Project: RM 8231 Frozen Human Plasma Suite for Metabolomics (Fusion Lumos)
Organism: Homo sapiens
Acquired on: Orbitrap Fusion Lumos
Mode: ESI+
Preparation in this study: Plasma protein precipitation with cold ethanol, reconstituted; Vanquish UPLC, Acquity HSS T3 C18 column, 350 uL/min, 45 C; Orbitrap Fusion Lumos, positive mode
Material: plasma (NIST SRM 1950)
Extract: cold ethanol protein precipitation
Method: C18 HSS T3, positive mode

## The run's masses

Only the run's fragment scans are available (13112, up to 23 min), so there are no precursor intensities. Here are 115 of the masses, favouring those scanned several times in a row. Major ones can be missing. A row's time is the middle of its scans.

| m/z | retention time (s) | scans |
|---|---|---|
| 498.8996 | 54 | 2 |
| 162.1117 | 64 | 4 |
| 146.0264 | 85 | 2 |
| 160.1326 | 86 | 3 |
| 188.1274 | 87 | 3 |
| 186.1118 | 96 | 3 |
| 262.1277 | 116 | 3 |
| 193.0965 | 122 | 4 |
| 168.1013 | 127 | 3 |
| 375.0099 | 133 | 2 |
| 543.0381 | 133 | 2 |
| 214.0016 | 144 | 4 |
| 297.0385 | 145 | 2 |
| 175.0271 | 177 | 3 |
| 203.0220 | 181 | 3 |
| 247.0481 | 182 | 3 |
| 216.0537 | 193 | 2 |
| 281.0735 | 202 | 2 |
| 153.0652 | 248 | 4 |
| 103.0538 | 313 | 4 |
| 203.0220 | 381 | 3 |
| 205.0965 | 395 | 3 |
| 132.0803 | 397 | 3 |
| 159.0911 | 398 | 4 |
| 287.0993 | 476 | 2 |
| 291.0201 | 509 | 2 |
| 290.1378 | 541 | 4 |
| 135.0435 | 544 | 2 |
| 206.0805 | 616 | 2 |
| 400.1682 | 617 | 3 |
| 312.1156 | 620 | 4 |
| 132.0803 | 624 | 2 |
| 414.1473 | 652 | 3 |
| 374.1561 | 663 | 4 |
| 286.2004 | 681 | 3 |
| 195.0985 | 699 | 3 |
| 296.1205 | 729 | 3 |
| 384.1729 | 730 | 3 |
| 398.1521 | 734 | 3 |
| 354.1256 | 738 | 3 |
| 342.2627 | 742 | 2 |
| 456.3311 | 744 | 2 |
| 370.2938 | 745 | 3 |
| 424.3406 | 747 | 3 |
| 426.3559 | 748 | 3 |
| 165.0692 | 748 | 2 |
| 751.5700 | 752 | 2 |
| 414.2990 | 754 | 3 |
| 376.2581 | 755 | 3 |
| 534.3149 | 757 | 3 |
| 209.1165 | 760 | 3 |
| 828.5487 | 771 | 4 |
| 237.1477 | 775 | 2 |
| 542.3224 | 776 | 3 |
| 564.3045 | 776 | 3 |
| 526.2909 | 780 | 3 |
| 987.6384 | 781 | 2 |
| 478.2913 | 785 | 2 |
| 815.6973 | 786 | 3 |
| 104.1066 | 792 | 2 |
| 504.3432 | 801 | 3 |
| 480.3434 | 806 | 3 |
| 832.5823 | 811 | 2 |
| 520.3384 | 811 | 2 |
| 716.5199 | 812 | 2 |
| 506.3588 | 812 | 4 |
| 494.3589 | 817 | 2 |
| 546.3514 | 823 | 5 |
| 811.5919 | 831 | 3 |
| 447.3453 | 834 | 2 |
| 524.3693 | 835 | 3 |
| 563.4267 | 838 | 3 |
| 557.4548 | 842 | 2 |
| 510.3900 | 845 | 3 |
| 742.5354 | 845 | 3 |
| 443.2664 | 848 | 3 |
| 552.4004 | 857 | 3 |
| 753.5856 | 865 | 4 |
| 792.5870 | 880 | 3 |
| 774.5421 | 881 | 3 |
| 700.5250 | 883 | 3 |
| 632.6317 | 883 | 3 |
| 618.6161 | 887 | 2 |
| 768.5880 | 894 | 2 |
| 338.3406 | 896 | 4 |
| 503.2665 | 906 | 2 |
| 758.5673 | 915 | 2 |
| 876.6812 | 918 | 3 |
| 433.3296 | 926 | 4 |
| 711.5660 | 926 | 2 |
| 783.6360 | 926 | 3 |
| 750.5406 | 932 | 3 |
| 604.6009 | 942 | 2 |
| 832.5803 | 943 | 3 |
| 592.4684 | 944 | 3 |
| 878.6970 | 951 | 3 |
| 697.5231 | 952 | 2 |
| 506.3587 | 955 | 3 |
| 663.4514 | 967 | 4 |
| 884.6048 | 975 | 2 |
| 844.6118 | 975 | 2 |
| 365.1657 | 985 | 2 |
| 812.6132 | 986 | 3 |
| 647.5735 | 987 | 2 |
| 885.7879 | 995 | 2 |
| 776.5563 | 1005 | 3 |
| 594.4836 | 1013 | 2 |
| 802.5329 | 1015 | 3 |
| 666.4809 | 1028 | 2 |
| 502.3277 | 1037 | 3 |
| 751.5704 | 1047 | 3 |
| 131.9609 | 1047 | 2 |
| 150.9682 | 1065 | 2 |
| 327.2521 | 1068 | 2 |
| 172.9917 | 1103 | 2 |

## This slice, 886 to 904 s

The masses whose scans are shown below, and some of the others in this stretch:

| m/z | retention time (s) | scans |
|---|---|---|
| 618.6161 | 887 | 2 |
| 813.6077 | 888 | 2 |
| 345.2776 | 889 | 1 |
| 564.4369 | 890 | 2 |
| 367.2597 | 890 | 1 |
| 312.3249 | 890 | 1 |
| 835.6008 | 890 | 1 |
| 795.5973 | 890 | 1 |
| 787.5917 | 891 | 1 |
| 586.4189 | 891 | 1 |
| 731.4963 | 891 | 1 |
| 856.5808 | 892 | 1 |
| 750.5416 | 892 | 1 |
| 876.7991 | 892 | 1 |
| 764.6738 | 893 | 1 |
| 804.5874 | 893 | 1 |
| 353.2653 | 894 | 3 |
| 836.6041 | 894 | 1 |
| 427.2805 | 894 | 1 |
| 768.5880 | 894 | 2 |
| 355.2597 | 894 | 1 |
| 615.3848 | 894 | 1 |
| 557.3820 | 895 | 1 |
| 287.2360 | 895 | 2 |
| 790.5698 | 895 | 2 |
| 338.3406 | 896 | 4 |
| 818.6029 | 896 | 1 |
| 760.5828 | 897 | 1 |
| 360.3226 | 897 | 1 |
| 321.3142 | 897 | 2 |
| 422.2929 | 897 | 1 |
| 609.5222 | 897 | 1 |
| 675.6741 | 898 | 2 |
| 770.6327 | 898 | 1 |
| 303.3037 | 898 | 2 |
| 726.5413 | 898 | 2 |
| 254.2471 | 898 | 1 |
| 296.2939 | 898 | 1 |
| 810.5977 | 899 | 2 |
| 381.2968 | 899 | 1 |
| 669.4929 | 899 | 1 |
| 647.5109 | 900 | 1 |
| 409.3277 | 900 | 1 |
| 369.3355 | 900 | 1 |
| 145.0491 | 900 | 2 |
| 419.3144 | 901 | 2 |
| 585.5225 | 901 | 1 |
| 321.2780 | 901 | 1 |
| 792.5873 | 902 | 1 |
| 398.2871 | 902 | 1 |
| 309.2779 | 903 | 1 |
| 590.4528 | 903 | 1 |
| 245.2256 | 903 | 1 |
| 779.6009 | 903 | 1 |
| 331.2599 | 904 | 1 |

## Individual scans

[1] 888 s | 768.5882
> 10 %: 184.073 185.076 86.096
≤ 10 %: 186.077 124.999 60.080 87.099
Assigned product ions: 184.073 C5H15NO4P+, 124.999 C2H6O4P+, 86.096 C5H12N+. Level 3: PC O-36:4 | C44H82NO7P | [M+H]+.

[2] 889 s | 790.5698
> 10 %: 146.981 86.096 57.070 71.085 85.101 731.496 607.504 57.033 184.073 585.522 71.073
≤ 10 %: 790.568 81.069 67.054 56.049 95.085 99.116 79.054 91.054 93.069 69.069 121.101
Comes out with scan 1, and together they fit one molecule, C44H82NO7P, as [M+H]+ there and [M+Na]+ here. Fragment formulas: 146.981 C2H5NaO4P+, 86.096 C5H12N+, 57.070 C4H9+. A weak lead: PC O-36:4, C44H82NO7P, [M+Na]+. (p = 0.55)

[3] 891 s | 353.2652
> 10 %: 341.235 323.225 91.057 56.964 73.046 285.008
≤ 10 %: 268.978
Likely siloxane background ion. A better scan would help confirm this. (p = 0.93)

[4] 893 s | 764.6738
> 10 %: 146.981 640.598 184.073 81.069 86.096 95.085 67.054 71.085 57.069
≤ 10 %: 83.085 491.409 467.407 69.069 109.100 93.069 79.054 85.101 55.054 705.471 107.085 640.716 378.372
By mass alone: 95.085 C7H11+, 86.096 C5H12N+, 81.069 C6H9+, 71.085 C5H11+, 67.054 C5H7+. Formula: undetermined. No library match.

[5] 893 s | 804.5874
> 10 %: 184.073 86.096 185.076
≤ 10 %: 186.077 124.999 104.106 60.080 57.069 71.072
Best ion formula, uncertain: C47H83NO7P+. (p = 0.58)

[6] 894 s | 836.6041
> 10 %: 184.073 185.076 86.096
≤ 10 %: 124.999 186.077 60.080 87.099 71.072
Probably PC 40:6, C48H84NO8P, as [M+H]+. The selected precursor is its M+2 isotope peak. (p = 0.73)

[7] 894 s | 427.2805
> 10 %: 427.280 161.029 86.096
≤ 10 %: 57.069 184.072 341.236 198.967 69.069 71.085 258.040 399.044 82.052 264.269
By mass alone: 86.096 C5H12N+, 71.085 C5H11+, 69.069 C5H9+, 57.069 C4H9+. Formula: undetermined. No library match.

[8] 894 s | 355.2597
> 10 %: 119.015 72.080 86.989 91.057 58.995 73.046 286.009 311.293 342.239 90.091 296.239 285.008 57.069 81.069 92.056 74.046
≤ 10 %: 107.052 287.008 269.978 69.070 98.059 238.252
Ion formula C22H36NaO2+; adduct and structure open. This ion alone may not settle the call. Much of the strong signal is not assigned to this ion.

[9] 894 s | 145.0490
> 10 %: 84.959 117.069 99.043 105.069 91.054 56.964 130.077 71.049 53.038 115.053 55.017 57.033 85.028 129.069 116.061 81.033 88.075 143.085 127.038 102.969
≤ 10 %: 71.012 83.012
Mass differences fit CH2O2 to 99.043, C2H4O2 to 85.028, CH2O2 + H2O to 81.033, C2H2O3 to 71.049. Peaks explained: 99.043 C5H7O2+, 71.049 C4H7O+, 53.038 C4H5+. Ion formula C6H9O4+; adduct and structure open. Much of the strong signal is not assigned to this ion.

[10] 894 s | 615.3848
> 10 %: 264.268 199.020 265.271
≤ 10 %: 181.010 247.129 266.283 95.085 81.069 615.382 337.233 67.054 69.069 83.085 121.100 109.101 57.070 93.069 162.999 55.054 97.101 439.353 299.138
Best ion formula, uncertain: C34H56NaO8+. This ion alone may not settle the call. Much of the strong signal is not assigned to this ion.

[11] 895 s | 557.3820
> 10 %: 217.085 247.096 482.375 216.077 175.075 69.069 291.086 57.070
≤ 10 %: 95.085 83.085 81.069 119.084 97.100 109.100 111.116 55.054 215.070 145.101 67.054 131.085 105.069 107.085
Peaks explained: 247.096 C14H15O4+, 217.085 C13H13O3+, 175.075 C11H11O2+. Likely formula C34H52O6 ([M+H]+, ion C34H53O6+). (p = 0.78)

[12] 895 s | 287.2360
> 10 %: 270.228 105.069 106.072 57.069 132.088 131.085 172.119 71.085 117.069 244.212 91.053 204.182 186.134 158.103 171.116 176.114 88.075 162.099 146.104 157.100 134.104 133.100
Fragments: 105.069 C8H9+, 57.069 C4H9+. Ion formula C20H31O+; adduct and structure open. Much of the strong signal is not assigned to this ion.

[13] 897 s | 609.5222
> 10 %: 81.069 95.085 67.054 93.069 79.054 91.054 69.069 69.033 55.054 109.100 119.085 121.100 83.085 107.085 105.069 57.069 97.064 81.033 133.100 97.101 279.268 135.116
By mass alone: 95.085 C7H11+, 93.069 C7H9+, 81.069 C6H9+, 79.054 C6H7+, 67.054 C5H7+. Candidate ion formulas, none certain: C41H69O3+ 0.88. Top candidate: [M+H]+ of C41H68O3. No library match.

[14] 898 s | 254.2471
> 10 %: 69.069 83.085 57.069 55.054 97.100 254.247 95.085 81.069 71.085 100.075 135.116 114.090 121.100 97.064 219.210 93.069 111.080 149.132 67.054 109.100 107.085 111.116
Mass differences fit H2O + NH3 to 219.210. Fragment formulas: 97.100 C7H13+, 95.085 C7H11+, 83.085 C6H11+, 69.069 C5H9+, 57.069 C4H9+, 55.054 C4H7+. A weak lead: FA 16:1 amide, C16H31NO, [M+H]+. (p = 0.65)

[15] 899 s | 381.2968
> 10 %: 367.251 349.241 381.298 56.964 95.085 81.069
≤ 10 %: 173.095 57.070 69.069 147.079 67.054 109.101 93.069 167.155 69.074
By mass alone: 95.085 C7H11+, 81.069 C6H9+, 69.069 C5H9+, 67.054 C5H7+, 57.070 C4H9+. Formula: undetermined. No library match.

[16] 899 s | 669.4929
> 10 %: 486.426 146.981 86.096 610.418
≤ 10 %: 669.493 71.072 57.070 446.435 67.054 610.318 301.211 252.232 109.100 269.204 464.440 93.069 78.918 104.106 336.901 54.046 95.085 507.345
Mass differences fit C3H9N to 610.418. Peaks explained: 610.418 C32H62NNaO6P+, 146.981 C2H5NaO4P+, 86.096 C5H12N+, 57.070 C4H9+. A weak lead: SM 30:1;O2, C35H71N2O6P, [M+Na]+. (p = 0.51)

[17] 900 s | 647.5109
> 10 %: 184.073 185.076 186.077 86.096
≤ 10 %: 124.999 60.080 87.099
Appears at about the same time as scan 16, and together they fit one molecule, C35H71N2O6P, as [M+Na]+ there and [M+H]+ here. Lipid: SM 30:1;O2 (C35H71N2O6P, [M+H]+).

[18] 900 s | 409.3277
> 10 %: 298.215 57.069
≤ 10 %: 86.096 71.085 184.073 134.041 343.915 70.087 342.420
By mass alone: 86.096 C5H12N+, 71.085 C5H11+, 57.069 C4H9+. Formula: undetermined. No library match.

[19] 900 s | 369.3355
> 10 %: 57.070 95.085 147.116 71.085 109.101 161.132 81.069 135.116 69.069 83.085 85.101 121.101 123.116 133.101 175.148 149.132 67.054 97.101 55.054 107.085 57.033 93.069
Assigned product ions: 147.116 C11H15+, 95.085 C7H11+, 71.085 C5H11+, 57.070 C4H9+. Best ion formula, uncertain: C23H45O3+. (p = 0.54)

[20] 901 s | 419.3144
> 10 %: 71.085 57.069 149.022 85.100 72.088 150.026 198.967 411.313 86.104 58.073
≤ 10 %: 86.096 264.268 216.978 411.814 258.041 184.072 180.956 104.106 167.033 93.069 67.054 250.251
Fragments: 71.085 C5H11+, 57.069 C4H9+. [M+H]+ of C26H42O4; a weak lead is Diisononyl phthalate, CC(C)CCCCCCOC(=O)c1ccccc1C(=O)OCCCCCCC(C)C or something close to it. (p = 0.69). Likely class: Benzene and substituted derivatives.
Possible structures for C26H42O4 [M+H]+ (probability):
- Diisononyl phthalate, CC(C)CCCCCCOC(=O)c1ccccc1C(=O)OCCCCCCC(C)C (0.37)
- Bis(3,5,5-trimethylhexyl) phthalate, CC(CCOC(=O)c1ccccc1C(=O)OCCC(C)CC(C)(C)C)CC(C)(C)C (0.09)
- CC(C)CCCCCCCOC(=O)c1ccccc1C(=O)OCCCCCC(C)C (0.06)
- Dinonyl phthalate, CCCCCCCCCOC(=O)c1ccccc1C(=O)OCCCCCCCCC (0.03)
- bis(2,6-dimethylheptyl) benzene-1,2-dicarboxylate, CC(C)CCCC(C)COC(=O)c1ccccc1C(=O)OCC(C)CCCC(C)C (0.03)
- something else (0.42)

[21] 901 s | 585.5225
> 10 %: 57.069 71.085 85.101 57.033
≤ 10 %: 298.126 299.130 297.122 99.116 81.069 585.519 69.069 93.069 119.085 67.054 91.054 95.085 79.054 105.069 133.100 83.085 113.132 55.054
Best ion formula, uncertain: C39H69O3+.

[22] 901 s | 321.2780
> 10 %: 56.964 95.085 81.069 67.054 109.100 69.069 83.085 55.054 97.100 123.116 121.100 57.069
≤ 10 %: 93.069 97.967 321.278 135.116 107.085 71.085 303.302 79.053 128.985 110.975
Fragments: 95.085 C7H11+, 81.069 C6H9+, 67.054 C5H7+. Ion formula C21H37O2+; adduct and structure open. (p = 1.00)

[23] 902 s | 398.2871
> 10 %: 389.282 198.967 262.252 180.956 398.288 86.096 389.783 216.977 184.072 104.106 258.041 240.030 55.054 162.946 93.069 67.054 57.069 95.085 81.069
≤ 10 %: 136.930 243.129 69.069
By mass alone: 104.106 C5H14NO+, 93.069 C7H9+, 86.096 C5H12N+, 67.054 C5H7+, 55.054 C4H7+. Formula: undetermined. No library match.

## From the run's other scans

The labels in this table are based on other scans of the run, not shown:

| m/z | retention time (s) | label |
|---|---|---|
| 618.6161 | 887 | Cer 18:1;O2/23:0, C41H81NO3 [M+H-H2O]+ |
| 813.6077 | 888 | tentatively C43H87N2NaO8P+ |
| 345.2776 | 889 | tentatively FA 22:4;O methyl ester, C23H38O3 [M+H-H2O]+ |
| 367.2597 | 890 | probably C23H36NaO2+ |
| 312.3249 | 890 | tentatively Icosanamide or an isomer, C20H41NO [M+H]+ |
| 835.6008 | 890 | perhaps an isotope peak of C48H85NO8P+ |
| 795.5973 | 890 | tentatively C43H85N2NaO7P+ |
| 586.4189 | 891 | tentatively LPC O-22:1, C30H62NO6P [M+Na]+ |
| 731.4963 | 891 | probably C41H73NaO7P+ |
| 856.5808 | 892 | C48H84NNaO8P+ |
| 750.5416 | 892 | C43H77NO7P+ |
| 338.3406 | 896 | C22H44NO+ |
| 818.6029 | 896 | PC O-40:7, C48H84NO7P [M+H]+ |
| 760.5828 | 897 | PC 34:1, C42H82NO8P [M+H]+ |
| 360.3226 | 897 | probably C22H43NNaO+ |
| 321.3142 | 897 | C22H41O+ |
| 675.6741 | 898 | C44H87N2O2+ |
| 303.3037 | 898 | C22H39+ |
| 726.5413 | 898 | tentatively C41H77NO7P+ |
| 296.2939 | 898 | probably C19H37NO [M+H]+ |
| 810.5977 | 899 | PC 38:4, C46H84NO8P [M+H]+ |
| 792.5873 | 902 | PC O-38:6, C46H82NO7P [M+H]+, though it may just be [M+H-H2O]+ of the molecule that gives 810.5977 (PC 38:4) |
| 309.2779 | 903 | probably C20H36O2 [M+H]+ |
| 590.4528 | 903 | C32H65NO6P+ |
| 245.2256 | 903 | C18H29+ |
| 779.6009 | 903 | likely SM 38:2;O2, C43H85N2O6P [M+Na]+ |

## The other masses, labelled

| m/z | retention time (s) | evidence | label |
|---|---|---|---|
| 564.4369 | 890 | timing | probably [M+H]+ of the molecule that gives 586.4189 (tentatively LPC O-22:1) |
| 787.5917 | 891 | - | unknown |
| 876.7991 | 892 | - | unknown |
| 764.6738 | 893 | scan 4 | unknown |
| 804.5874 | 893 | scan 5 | tentatively C47H83NO7P+ |
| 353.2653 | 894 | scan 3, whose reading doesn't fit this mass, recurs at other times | unknown (perhaps background, or a peak's tail) |
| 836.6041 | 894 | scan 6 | perhaps an isotope peak of C48H85NO8P+ |
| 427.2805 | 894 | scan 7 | unknown |
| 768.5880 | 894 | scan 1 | PC O-36:4, C44H82NO7P [M+H]+ |
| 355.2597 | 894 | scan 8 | probably C22H36NaO2+ (the spectrum may be mixed) |
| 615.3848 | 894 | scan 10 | tentatively C34H56NaO8+ (the spectrum may be mixed) |
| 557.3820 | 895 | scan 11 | probably C34H52O6 [M+H]+ |
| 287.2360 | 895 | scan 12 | probably C20H31O+ (the spectrum may be mixed) |
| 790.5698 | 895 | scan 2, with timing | probably [M+Na]+ of the molecule that gives 768.5880 (PC O-36:4) |
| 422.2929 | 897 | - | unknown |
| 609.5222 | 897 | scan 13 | unknown |
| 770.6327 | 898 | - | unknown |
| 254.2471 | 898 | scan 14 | tentatively FA 16:1 amide, C16H31NO [M+H]+, usually a lab contaminant |
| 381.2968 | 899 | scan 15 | unknown |
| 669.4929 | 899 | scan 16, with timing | probably [M+Na]+ of the molecule that gives 647.5109 (SM 30:1;O2) |
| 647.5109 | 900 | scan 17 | SM 30:1;O2, C35H71N2O6P [M+H]+ |
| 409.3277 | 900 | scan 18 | unknown |
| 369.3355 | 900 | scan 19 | tentatively C23H45O3+ |
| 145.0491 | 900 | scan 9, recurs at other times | probably C6H9O4+ (the spectrum may be mixed) (perhaps background, or a peak's tail) |
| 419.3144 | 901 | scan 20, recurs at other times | tentatively Diisononyl phthalate or an isomer, C26H42O4 [M+H]+, usually a lab contaminant (perhaps background, or a peak's tail) |
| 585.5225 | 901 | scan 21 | tentatively C39H69O3+ |
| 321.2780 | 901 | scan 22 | C21H37O2+ |
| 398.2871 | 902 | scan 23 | unknown |
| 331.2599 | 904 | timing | probably [M+Na]+ of the molecule that gives 309.2779 (C20H36O2) |

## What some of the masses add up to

- At 891 s, 2 masses probably come from one molecule, tentatively LPC O-22:1 (C30H62NO6P): 586.4189 [M+Na]+ and 564.4369 [M+H]+.
- At 894 s, 2 masses probably come from one molecule, PC O-36:4 (C44H82NO7P): 768.5880 [M+H]+ and 790.5698 [M+Na]+.
- At 900 s, 2 masses probably come from one molecule, SM 30:1;O2 (C35H71N2O6P): 647.5109 [M+H]+ and 669.4929 [M+Na]+.
- At 903 s, 2 masses probably come from one molecule, C20H36O2: 309.2779 [M+H]+ and 331.2599 [M+Na]+.